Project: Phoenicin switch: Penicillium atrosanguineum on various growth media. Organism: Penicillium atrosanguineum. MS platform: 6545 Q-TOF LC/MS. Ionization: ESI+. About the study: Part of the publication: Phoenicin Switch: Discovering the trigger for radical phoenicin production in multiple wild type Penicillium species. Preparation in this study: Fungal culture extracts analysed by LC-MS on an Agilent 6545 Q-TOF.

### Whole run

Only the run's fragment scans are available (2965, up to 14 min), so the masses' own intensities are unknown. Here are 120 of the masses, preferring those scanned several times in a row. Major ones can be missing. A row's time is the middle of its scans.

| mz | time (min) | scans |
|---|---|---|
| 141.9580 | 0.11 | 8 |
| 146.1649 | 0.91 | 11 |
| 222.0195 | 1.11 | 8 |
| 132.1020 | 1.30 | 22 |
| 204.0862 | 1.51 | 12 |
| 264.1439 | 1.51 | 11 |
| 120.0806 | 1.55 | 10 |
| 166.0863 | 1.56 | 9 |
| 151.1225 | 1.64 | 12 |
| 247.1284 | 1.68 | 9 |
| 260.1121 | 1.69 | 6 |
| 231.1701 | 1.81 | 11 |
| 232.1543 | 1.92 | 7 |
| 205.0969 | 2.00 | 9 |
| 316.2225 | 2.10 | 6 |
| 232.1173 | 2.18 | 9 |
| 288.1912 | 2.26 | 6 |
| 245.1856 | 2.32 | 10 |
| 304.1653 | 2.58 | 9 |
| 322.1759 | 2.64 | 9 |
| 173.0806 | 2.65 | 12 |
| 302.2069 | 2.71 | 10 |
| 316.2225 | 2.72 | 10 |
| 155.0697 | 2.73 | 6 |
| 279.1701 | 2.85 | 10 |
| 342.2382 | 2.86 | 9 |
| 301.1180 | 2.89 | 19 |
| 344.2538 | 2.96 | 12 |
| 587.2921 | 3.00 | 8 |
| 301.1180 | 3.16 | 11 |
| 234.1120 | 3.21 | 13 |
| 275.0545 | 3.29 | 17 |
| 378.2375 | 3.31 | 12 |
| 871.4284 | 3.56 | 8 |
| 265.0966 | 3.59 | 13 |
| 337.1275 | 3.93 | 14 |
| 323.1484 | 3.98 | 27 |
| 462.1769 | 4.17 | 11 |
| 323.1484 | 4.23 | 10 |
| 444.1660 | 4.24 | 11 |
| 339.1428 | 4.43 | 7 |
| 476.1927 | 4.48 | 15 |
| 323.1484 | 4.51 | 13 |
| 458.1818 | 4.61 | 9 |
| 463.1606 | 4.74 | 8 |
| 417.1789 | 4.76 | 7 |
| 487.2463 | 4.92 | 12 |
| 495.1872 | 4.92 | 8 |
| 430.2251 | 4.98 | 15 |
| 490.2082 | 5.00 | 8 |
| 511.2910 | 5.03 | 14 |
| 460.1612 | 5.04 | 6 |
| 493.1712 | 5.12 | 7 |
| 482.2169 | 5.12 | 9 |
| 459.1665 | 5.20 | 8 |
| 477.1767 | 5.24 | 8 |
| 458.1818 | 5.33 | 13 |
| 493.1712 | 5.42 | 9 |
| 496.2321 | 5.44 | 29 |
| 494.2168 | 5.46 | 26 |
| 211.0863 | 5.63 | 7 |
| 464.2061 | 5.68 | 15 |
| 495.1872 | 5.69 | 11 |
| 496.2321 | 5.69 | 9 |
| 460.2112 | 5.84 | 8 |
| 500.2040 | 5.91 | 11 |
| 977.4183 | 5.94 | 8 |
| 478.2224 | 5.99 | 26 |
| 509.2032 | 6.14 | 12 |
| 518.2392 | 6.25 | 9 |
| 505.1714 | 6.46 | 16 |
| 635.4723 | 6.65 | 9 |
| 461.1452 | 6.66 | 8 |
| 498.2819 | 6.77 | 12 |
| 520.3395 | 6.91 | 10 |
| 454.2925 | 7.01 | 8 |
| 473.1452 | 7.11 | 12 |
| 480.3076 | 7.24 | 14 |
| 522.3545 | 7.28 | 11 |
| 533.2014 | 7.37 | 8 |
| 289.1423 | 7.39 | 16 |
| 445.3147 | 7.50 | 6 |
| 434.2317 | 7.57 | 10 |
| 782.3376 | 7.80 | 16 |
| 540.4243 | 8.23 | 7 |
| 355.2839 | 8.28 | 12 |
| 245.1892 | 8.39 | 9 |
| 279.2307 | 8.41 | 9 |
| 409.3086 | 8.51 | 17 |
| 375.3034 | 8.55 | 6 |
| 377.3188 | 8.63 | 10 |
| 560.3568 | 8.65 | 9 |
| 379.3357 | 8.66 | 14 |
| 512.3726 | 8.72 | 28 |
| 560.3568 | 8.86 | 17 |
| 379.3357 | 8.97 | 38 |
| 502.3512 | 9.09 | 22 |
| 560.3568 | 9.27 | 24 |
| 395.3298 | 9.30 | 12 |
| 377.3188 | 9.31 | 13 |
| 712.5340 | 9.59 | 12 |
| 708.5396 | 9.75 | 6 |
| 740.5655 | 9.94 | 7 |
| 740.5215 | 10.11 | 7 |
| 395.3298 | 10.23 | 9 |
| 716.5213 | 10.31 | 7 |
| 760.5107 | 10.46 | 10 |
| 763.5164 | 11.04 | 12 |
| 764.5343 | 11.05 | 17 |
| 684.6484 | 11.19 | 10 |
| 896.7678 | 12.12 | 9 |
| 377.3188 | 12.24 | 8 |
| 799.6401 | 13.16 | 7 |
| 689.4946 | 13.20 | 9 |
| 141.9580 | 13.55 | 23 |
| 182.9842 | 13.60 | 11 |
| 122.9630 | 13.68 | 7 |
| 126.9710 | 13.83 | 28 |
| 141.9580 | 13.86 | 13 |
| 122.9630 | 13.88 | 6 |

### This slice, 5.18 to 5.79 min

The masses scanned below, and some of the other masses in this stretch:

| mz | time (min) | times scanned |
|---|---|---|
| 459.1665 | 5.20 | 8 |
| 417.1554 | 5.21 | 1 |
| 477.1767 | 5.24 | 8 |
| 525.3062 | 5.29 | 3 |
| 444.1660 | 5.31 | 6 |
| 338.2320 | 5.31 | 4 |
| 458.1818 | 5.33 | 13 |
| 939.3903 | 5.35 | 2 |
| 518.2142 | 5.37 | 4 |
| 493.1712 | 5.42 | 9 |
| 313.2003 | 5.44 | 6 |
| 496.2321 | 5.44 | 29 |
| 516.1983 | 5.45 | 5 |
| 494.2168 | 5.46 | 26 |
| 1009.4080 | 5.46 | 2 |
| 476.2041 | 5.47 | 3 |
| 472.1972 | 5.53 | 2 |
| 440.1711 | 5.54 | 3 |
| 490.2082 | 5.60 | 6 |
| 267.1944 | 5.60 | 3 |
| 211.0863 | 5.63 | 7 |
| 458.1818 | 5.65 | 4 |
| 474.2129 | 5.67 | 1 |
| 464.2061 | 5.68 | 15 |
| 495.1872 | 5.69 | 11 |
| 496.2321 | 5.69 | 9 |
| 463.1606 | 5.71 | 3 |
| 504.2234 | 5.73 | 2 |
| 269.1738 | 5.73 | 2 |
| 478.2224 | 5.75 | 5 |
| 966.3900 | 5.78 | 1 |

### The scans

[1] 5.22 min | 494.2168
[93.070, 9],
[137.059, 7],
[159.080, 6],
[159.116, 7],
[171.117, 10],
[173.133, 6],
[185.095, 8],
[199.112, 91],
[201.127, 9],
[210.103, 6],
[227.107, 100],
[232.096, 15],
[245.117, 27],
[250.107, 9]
Composition C28H32NO7+; not identified further. Estimated probability 0.91.
Peak formulas, by exact mass:
  250.107 C13H16NO4+
  245.117 C15H17O3+
  232.096 C13H14NO3+
  227.107 C15H15O2+
  201.127 C14H17O+
  199.112 C14H15O+
  185.095 C13H13O+
  173.133 C13H17+
  171.117 C13H15+
  159.116 C12H15+
  159.080 C11H11O+
  137.059 C8H9O2+
  93.070 C7H9+

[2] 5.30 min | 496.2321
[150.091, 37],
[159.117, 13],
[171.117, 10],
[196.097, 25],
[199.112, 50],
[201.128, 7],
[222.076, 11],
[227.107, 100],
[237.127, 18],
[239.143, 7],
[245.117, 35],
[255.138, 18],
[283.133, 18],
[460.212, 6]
Ion formula probably C28H34NO7+. Estimated probability 0.76.
Peak formulas, by exact mass:
  460.212 C28H30NO5+
  283.133 C18H19O3+
  255.138 C17H19O2+
  245.117 C15H17O3+
  239.143 C17H19O+
  237.127 C17H17O+
  227.107 C15H15O2+
  222.076 C11H12NO4+
  201.128 C14H17O+
  199.112 C14H15O+
  196.097 C10H14NO3+
  171.117 C13H15+
  159.117 C12H15+
  150.091 C9H12NO+

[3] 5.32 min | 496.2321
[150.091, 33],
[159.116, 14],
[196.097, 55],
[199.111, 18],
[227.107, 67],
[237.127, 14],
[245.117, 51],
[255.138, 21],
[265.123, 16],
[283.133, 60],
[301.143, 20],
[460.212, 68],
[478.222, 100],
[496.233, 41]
Composition C28H34NO7+; not identified further. Estimated probability 0.92.
Peak formulas, by exact mass:
  496.233 precursor
  478.222 C28H32NO6+
  460.212 C28H30NO5+
  301.143 C18H21O4+
  283.133 C18H19O3+
  265.123 C18H17O2+
  255.138 C17H19O2+
  245.117 C15H17O3+
  237.127 C17H17O+
  227.107 C15H15O2+
  199.111 C14H15O+
  196.097 C10H14NO3+
  159.116 C12H15+
  150.091 C9H12NO+

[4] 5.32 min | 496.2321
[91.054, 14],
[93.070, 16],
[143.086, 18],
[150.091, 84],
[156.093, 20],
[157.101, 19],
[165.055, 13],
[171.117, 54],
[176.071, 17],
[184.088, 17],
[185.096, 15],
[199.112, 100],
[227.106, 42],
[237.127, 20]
Composition C28H34NO7+; not identified further. Estimated probability 0.91.
Peak formulas, by exact mass:
  237.127 C17H17O+
  227.106 C15H15O2+
  199.112 C14H15O+
  185.096 C13H13O+
  184.088 C13H12O+•
  176.071 C10H10NO2+
  171.117 C13H15+
  165.055 C9H9O3+
  157.101 C12H13+
  156.093 C12H12+•
  150.091 C9H12NO+
  143.086 C11H11+
  93.070 C7H9+
  91.054 C7H7+

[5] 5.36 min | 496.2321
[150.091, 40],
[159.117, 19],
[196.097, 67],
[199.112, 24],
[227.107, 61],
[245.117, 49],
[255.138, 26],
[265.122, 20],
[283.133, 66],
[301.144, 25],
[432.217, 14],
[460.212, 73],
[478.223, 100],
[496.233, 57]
Composition C28H34NO7+; not identified further. Estimated probability 0.92.
Peak formulas, by exact mass:
  496.233 precursor
  478.223 C28H32NO6+
  460.212 C28H30NO5+
  432.217 C27H30NO4+
  301.144 C18H21O4+
  283.133 C18H19O3+
  265.122 C18H17O2+
  255.138 C17H19O2+
  245.117 C15H17O3+
  227.107 C15H15O2+
  196.097 C10H14NO3+
  159.117 C12H15+
  150.091 C9H12NO+

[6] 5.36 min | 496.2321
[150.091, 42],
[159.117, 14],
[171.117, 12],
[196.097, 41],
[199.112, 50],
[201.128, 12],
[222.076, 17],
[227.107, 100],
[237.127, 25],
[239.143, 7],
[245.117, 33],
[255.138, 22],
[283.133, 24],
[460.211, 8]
Ion formula probably C28H34NO7+. Estimated probability 0.76.
Peak formulas, by exact mass:
  460.211 C28H30NO5+
  283.133 C18H19O3+
  255.138 C17H19O2+
  245.117 C15H17O3+
  239.143 C17H19O+
  237.127 C17H17O+
  227.107 C15H15O2+
  222.076 C11H12NO4+
  201.128 C14H17O+
  199.112 C14H15O+
  196.097 C10H14NO3+
  171.117 C13H15+
  159.117 C12H15+
  150.091 C9H12NO+

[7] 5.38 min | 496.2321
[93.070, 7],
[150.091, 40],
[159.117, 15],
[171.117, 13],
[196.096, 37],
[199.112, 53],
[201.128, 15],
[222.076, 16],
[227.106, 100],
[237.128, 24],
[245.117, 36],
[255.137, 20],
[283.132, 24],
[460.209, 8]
Ion formula probably C28H34NO7+. Estimated probability 0.76.
Peak formulas, by exact mass:
  460.209 C28H30NO5+
  283.132 C18H19O3+
  255.137 C17H19O2+
  245.117 C15H17O3+
  237.128 C17H17O+
  227.106 C15H15O2+
  222.076 C11H12NO4+
  201.128 C14H17O+
  199.112 C14H15O+
  196.096 C10H14NO3+
  171.117 C13H15+
  159.117 C12H15+
  150.091 C9H12NO+
  93.070 C7H9+

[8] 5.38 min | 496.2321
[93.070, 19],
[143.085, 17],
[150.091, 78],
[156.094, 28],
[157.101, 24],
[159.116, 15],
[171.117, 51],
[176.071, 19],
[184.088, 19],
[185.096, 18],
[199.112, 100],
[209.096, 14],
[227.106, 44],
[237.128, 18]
Composition C28H34NO7+; not identified further. Estimated probability 0.91.
Peak formulas, by exact mass:
  237.128 C17H17O+
  227.106 C15H15O2+
  209.096 C15H13O+
  199.112 C14H15O+
  185.096 C13H13O+
  184.088 C13H12O+•
  176.071 C10H10NO2+
  171.117 C13H15+
  159.116 C12H15+
  157.101 C12H13+
  156.094 C12H12+•
  150.091 C9H12NO+
  143.085 C11H11+
  93.070 C7H9+

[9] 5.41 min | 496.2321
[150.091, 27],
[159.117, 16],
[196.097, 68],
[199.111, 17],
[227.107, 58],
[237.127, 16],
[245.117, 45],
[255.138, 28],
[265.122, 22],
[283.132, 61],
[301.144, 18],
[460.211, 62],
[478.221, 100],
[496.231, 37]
Composition C28H34NO7+; not identified further. Estimated probability 0.92.
Peak formulas, by exact mass:
  496.231 precursor
  478.221 C28H32NO6+
  460.211 C28H30NO5+
  301.144 C18H21O4+
  283.132 C18H19O3+
  265.122 C18H17O2+
  255.138 C17H19O2+
  245.117 C15H17O3+
  237.127 C17H17O+
  227.107 C15H15O2+
  199.111 C14H15O+
  196.097 C10H14NO3+
  159.117 C12H15+
  150.091 C9H12NO+

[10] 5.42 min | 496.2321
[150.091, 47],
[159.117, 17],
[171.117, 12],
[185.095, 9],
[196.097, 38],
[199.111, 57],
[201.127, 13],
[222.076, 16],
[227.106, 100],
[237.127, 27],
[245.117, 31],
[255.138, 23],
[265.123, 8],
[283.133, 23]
Ion formula probably C28H34NO7+. Estimated probability 0.76.
Peak formulas, by exact mass:
  283.133 C18H19O3+
  255.138 C17H19O2+
  245.117 C15H17O3+
  237.127 C17H17O+
  227.106 C15H15O2+
  222.076 C11H12NO4+
  201.127 C14H17O+
  199.111 C14H15O+
  196.097 C10H14NO3+
  185.095 C13H13O+
  171.117 C13H15+
  159.117 C12H15+
  150.091 C9H12NO+

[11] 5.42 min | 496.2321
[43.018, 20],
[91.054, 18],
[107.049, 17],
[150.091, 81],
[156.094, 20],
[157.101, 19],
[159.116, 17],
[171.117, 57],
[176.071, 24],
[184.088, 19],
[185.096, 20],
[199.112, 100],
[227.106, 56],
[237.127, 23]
Composition C28H34NO7+; not identified further. Estimated probability 0.91.
Peak formulas, by exact mass:
  237.127 C17H17O+
  227.106 C15H15O2+
  199.112 C14H15O+
  185.096 C13H13O+
  184.088 C13H12O+•
  176.071 C10H10NO2+
  171.117 C13H15+
  159.116 C12H15+
  157.101 C12H13+
  156.094 C12H12+•
  150.091 C9H12NO+
  107.049 C7H7O+
  91.054 C7H7+
  43.018 C2H3O+

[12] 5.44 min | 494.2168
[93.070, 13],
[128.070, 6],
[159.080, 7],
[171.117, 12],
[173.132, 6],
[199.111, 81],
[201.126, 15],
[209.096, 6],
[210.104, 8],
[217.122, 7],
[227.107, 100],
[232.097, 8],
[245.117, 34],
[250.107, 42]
Composition C28H32NO7+; not identified further. Estimated probability 0.91.
Peak formulas, by exact mass:
  250.107 C13H16NO4+
  245.117 C15H17O3+
  232.097 C13H14NO3+
  227.107 C15H15O2+
  217.122 C14H17O2+
  209.096 C15H13O+
  201.126 C14H17O+
  199.111 C14H15O+
  173.132 C13H17+
  171.117 C13H15+
  159.080 C11H11O+
  128.070 C6H10NO2+
  93.070 C7H9+

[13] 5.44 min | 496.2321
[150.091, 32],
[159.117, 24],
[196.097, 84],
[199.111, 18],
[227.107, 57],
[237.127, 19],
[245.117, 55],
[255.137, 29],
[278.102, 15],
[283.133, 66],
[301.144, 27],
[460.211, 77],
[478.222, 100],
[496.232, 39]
Composition C28H34NO7+; not identified further. Estimated probability 0.92.
Peak formulas, by exact mass:
  496.232 precursor
  478.222 C28H32NO6+
  460.211 C28H30NO5+
  301.144 C18H21O4+
  283.133 C18H19O3+
  278.102 C14H16NO5+
  255.137 C17H19O2+
  245.117 C15H17O3+
  237.127 C17H17O+
  227.107 C15H15O2+
  199.111 C14H15O+
  196.097 C10H14NO3+
  159.117 C12H15+
  150.091 C9H12NO+

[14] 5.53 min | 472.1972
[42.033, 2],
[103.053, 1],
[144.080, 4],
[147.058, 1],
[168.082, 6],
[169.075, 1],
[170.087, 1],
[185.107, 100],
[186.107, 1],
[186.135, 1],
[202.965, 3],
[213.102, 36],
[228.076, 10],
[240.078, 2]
Composition C26H26N5O4+; not identified further. Estimated probability 0.98. Class: Diazanaphthalenes.
Peak formulas, by exact mass:
  228.076 C12H10N3O2+
  213.102 C13H13N2O+
  185.107 C12H13N2+

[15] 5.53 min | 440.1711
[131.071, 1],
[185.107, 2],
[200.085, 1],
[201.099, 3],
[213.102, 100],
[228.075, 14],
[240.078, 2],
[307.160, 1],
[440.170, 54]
Composition C25H22N5O3+; not identified further. Estimated probability 0.98.
Peak formulas, by exact mass:
  440.170 precursor
  213.102 C13H13N2O+

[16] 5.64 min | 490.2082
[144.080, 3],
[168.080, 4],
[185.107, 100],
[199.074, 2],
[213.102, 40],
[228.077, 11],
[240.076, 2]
Composition C26H28N5O5+; not identified further. Estimated probability 1.00. Class: Diazanaphthalenes.
Peak formulas, by exact mass:
  228.077 C12H10N3O2+
  213.102 C13H13N2O+
  185.107 C12H13N2+

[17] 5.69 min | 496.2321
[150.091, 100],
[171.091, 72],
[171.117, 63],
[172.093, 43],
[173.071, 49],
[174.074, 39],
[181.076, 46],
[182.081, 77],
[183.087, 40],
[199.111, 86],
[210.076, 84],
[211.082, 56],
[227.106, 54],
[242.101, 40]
Ion formula probably C28H34NO7+. This scan alone may not settle the call. Estimated probability 0.80.
Peak formulas, by exact mass:
  242.101 C11H16NO5+
  227.106 C15H15O2+
  210.076 C10H12NO4+
  199.111 C14H15O+
  182.081 C9H12NO3+
  171.117 C13H15+
  150.091 C9H12NO+
Possible structures for C28H33NO7 [M+H]+ (probability):
  Cytochalasine, CC1CC=CC2C3OC3(C)C(C)C3C(Cc4ccccc4)NC(=O)C23OC(=O)OC=CC(C)(O)C1=O: 0.20
  Phenochalasin A, CC1=CC2C=CCC(C)C(=O)C(C)(O)C=COC(=O)OC23C(=O)NC(Cc2ccc(O)cc2)C3C1C: 0.06
  other: 0.74

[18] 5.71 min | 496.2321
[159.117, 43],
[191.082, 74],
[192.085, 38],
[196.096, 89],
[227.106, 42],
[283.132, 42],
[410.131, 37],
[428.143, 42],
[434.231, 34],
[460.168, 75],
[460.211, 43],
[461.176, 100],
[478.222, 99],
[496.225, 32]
Ion formula probably C28H34NO7+.

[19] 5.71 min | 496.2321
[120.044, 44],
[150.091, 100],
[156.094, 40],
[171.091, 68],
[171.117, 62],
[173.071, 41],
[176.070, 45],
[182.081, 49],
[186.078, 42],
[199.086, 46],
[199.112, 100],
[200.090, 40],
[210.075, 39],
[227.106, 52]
[M+H]+ of C28H33NO7; a weak lead is Cytochalasine, CC1CC=CC2C3OC3(C)C(C)C3C(Cc4ccccc4)NC(=O)C23OC(=O)OC=CC(C)(O)C1=O or something close to it. Estimated probability 0.52.
Peak formulas, by exact mass:
  227.106 C15H15O2+
  210.075 C10H12NO4+
  199.112 C14H15O+
  182.081 C9H12NO3+
  176.070 C10H10NO2+
  171.117 C13H15+
  156.094 C12H12+•
  150.091 C9H12NO+
  120.044 C7H6NO+
Possible structures for C28H33NO7 [M+H]+ (probability):
  Cytochalasine, CC1CC=CC2C3OC3(C)C(C)C3C(Cc4ccccc4)NC(=O)C23OC(=O)OC=CC(C)(O)C1=O: 0.27
  Phenochalasin A, CC1=CC2C=CCC(C)C(=O)C(C)(O)C=COC(=O)OC23C(=O)NC(Cc2ccc(O)cc2)C3C1C: 0.08
  other: 0.65

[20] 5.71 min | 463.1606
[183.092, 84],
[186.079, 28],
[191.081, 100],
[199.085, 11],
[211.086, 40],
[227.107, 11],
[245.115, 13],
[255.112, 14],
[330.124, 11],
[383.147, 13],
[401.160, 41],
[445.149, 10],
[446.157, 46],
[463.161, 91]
Ion C24H23N4O6+, likely [M+H]+ of C24H22N4O6; structure open. Estimated probability 0.82.
Peak formulas, by exact mass:
  463.161 precursor
  446.157 C24H22N4O5+•
  445.149 C24H21N4O5+
  401.160 C23H21N4O3+
  330.124 C20H16N3O2+
  255.112 C15H15N2O2+
  245.115 C13H15N3O2+•
  227.107 C15H15O2+
  211.086 C13H11N2O+
  199.085 C12H11N2O+
  191.081 C10H11N2O2+
  186.079 C11H10N2O+•
  183.092 C12H11N2+
Possible structures for C24H22N4O6 [M+H]+ (probability):
  CC(O)c1nc2ccccc2c(=O)n1C1CC2(OC1=O)c1ccccc1N1C(=O)C(C)N(O)C12 (in silico): 0.18
  other: 0.82

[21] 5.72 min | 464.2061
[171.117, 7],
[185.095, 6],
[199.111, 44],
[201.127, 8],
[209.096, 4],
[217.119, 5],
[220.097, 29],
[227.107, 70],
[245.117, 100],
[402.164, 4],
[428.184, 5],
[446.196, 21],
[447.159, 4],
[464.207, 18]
Ion C27H30NO6+, likely [M+H]+ of C27H29NO6; structure open. Estimated probability 0.84.
Peak formulas, by exact mass:
  464.207 precursor
  446.196 C27H28NO5+
  428.184 C27H26NO4+
  245.117 C15H17O3+
  227.107 C15H15O2+
  220.097 C12H14NO3+
  201.127 C14H17O+
  199.111 C14H15O+
  185.095 C13H13O+
  171.117 C13H15+

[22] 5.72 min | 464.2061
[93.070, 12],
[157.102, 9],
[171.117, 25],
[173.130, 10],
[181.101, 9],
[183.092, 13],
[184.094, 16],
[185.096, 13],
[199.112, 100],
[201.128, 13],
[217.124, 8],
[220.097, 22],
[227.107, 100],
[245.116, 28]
Ion C27H30NO6+, likely [M+H]+ of C27H29NO6; structure open. Estimated probability 0.76.
Peak formulas, by exact mass:
  245.116 C15H17O3+
  227.107 C15H15O2+
  220.097 C12H14NO3+
  201.128 C14H17O+
  199.112 C14H15O+
  185.096 C13H13O+
  181.101 C14H13+
  171.117 C13H15+
  157.102 C12H13+
  93.070 C7H9+

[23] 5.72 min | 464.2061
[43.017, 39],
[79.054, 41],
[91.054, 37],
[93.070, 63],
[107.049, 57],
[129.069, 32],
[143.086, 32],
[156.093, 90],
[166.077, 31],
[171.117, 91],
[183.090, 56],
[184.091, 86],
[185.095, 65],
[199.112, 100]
Ion formula probably C27H30NO6+. Estimated probability 0.84.
Peak formulas, by exact mass:
  199.112 C14H15O+
  185.095 C13H13O+
  171.117 C13H15+
  166.077 C13H10+•
  156.093 C12H12+•
  143.086 C11H11+
  129.069 C10H9+
  107.049 C7H7O+
  93.070 C7H9+
  91.054 C7H7+
  79.054 C6H7+
  43.017 C2H3O+

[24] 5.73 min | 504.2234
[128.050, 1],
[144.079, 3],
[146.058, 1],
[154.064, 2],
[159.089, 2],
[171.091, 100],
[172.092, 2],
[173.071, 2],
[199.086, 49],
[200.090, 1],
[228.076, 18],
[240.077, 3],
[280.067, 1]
Composition C27H30N5O5+; not identified further. Estimated probability 0.98. Class: Diazanaphthalenes.
Peak formulas, by exact mass:
  228.076 C12H10N3O2+
  199.086 C12H11N2O+
  171.091 C11H11N2+

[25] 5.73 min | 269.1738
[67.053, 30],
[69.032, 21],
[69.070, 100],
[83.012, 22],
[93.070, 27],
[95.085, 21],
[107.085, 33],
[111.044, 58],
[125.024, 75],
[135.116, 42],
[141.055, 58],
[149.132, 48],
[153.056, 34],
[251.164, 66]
Ion C15H25O4+, likely [M+H]+ of C15H24O4; structure open. Estimated probability 0.96.
Peak formulas, by exact mass:
  251.164 C15H23O3+
  149.132 C11H17+
  141.055 C7H9O3+
  135.116 C10H15+
  125.024 C6H5O3+
  111.044 C6H7O2+
  107.085 C8H11+
  95.085 C7H11+
  93.070 C7H9+
  83.012 C4H3O2+
  69.070 C5H9+
  69.032 C4H5O+
Possible structures for C15H24O4 [M+H]+ (probability):
  CCCCCCCC(O)Cc1cc(O)c(C)c(=O)o1 (in silico): 0.09
  4-hydroxy-6-(7-hydroxy-7-methyloctyl)-3-methylpyran-2-one, Cc1c(O)cc(CCCCCCC(C)(C)O)oc1=O: 0.04
  other: 0.87

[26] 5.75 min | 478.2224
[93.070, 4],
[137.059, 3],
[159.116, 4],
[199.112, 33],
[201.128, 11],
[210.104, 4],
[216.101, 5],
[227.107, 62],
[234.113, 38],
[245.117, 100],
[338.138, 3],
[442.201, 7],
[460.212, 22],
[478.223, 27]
Appears at about the same time as scan 19, and together they fit one molecule, C28H33NO7, as [M+H]+ there and [M+H-H2O]+ here. The ion is then C28H32NO6+.
Peak formulas, by exact mass:
  478.223 precursor
  460.212 C28H30NO5+
  442.201 C28H28NO4+
  245.117 C15H17O3+
  234.113 C13H16NO3+
  227.107 C15H15O2+
  216.101 C13H14NO2+
  201.128 C14H17O+
  199.112 C14H15O+

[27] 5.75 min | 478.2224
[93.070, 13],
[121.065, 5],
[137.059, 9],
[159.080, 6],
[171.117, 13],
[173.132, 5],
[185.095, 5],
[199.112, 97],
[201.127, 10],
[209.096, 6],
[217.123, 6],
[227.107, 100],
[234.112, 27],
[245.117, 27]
Elutes with scan 19, and together they fit one molecule, C28H33NO7, as [M+H]+ there and [M+H-H2O]+ here. The ion is then C28H32NO6+.
Peak formulas, by exact mass:
  245.117 C15H17O3+
  234.112 C13H16NO3+
  227.107 C15H15O2+
  209.096 C15H13O+
  201.127 C14H17O+
  199.112 C14H15O+
  185.095 C13H13O+
  173.132 C13H17+
  171.117 C13H15+
  159.080 C11H11O+
  137.059 C8H9O2+
  121.065 C8H9O+
  93.070 C7H9+

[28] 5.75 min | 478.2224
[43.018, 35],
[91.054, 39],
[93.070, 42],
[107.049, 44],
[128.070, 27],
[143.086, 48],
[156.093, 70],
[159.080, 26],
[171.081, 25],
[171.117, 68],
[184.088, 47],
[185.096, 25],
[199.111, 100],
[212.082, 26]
Comes out with scan 19, and together they fit one molecule, C28H33NO7, as [M+H]+ there and [M+H-H2O]+ here. That would make the ion C28H32NO6+.
Peak formulas, by exact mass:
  212.082 C14H12O2+•
  199.111 C14H15O+
  185.096 C13H13O+
  184.088 C13H12O+•
  171.117 C13H15+
  171.081 C12H11O+
  159.080 C11H11O+
  156.093 C12H12+•
  143.086 C11H11+
  128.070 C6H10NO2+
  107.049 C7H7O+
  93.070 C7H9+
  91.054 C7H7+
  43.018 C2H3O+

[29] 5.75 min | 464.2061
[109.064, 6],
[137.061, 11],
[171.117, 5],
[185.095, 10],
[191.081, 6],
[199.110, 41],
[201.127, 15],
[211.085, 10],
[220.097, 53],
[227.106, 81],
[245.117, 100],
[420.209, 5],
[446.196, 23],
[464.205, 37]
Ion C27H30NO6+, likely [M+H]+ of C27H29NO6; structure open. Estimated probability 0.84.
Peak formulas, by exact mass:
  464.205 precursor
  446.196 C27H28NO5+
  245.117 C15H17O3+
  227.106 C15H15O2+
  220.097 C12H14NO3+
  201.127 C14H17O+
  199.110 C14H15O+
  171.117 C13H15+
  109.064 C7H9O+

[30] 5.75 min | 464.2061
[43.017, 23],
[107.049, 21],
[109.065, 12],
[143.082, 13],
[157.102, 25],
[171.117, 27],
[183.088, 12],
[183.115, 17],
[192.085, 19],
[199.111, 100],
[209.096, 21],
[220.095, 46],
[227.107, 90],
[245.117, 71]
Ion C27H30NO6+, likely [M+H]+ of C27H29NO6; structure open. Estimated probability 0.74.
Peak formulas, by exact mass:
  245.117 C15H17O3+
  227.107 C15H15O2+
  209.096 C15H13O+
  199.111 C14H15O+
  192.085 C7H14NO5+
  183.088 C9H13NO3+•
  171.117 C13H15+
  109.065 C7H9O+
  107.049 C7H7O+
  43.017 C2H3O+

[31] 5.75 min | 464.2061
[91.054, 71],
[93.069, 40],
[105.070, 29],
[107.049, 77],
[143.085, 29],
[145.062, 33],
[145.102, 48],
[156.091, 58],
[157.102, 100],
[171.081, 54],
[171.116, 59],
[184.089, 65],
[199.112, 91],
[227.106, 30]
Composition C27H30NO6+; not identified further. This scan alone may not settle the call.

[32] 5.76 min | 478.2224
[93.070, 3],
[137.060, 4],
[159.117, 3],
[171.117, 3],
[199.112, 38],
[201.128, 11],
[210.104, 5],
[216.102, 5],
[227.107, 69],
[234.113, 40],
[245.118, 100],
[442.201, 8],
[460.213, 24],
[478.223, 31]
Elutes with scan 19, and the two masses fit one molecule, C28H33NO7, as [M+H]+ there and [M+H-H2O]+ here. The ion is then C28H32NO6+.
Peak formulas, by exact mass:
  478.223 precursor
  460.213 C28H30NO5+
  442.201 C28H28NO4+
  245.118 C15H17O3+
  234.113 C13H16NO3+
  227.107 C15H15O2+
  216.102 C13H14NO2+
  201.128 C14H17O+
  199.112 C14H15O+

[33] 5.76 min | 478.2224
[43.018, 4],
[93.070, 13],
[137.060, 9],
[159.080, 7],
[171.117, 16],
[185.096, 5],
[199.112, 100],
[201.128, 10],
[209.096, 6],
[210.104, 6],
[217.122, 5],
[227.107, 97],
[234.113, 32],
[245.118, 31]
Comes out with scan 19, and the two masses fit one molecule, C28H33NO7, as [M+H]+ there and [M+H-H2O]+ here. So this ion is probably C28H32NO6+.
Peak formulas, by exact mass:
  245.118 C15H17O3+
  234.113 C13H16NO3+
  227.107 C15H15O2+
  217.122 C14H17O2+
  209.096 C15H13O+
  201.128 C14H17O+
  199.112 C14H15O+
  185.096 C13H13O+
  171.117 C13H15+
  159.080 C11H11O+
  137.060 C8H9O2+
  93.070 C7H9+
  43.018 C2H3O+

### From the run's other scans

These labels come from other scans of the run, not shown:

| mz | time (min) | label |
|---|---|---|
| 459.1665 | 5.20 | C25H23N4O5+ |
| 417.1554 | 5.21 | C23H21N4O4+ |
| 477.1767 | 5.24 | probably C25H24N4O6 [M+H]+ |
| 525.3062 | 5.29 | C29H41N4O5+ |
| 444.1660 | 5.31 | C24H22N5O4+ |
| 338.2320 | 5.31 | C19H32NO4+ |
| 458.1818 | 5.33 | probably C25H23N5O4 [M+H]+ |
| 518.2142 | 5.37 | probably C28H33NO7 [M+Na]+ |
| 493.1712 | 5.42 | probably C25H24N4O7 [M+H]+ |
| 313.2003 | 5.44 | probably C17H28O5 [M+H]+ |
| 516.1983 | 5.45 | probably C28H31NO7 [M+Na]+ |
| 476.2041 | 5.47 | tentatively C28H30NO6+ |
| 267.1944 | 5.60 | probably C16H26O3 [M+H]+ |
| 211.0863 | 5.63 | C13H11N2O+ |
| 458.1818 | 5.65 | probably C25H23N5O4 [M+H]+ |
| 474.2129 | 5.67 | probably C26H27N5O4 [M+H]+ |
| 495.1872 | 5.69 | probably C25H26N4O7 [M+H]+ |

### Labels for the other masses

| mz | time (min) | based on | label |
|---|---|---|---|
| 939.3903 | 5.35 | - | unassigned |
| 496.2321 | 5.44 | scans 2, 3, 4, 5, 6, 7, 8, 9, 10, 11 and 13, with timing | probably [M+H]+ of the molecule that gives 518.2142 (C28H33NO7) |
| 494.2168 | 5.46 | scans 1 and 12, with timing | probably [M+H]+ of the molecule that gives 516.1983 (C28H31NO7) |
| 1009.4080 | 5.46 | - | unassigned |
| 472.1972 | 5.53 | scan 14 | C26H26N5O4+ |
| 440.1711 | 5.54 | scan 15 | C25H22N5O3+ |
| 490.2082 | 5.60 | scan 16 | C26H28N5O5+ |
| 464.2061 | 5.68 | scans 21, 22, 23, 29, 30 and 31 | probably C27H29NO6 [M+H]+ |
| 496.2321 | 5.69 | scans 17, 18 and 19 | tentatively Cytochalasine or an isomer, C28H33NO7 [M+H]+ |
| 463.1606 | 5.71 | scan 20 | probably C24H22N4O6 [M+H]+ |
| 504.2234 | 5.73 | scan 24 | C27H30N5O5+ |
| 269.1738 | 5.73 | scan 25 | probably C15H24O4 [M+H]+ |
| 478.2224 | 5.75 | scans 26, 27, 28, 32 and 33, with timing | probably [M+H-H2O]+ of the molecule that gives 496.2321 (tentatively Cytochalasine or an isomer) |
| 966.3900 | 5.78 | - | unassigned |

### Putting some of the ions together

- At 5.37 min, 2 masses probably come from one molecule, C28H33NO7: 518.2142 [M+Na]+ and 496.2321 [M+H]+.
- At 5.45 min, 2 masses probably come from one molecule, C28H31NO7: 516.1983 [M+Na]+ and 494.2168 [M+H]+.
- At 5.69 min, 2 masses probably come from one molecule, tentatively Cytochalasine or an isomer (C28H33NO7): 496.2321 [M+H]+ and 478.2224 [M+H-H2O]+.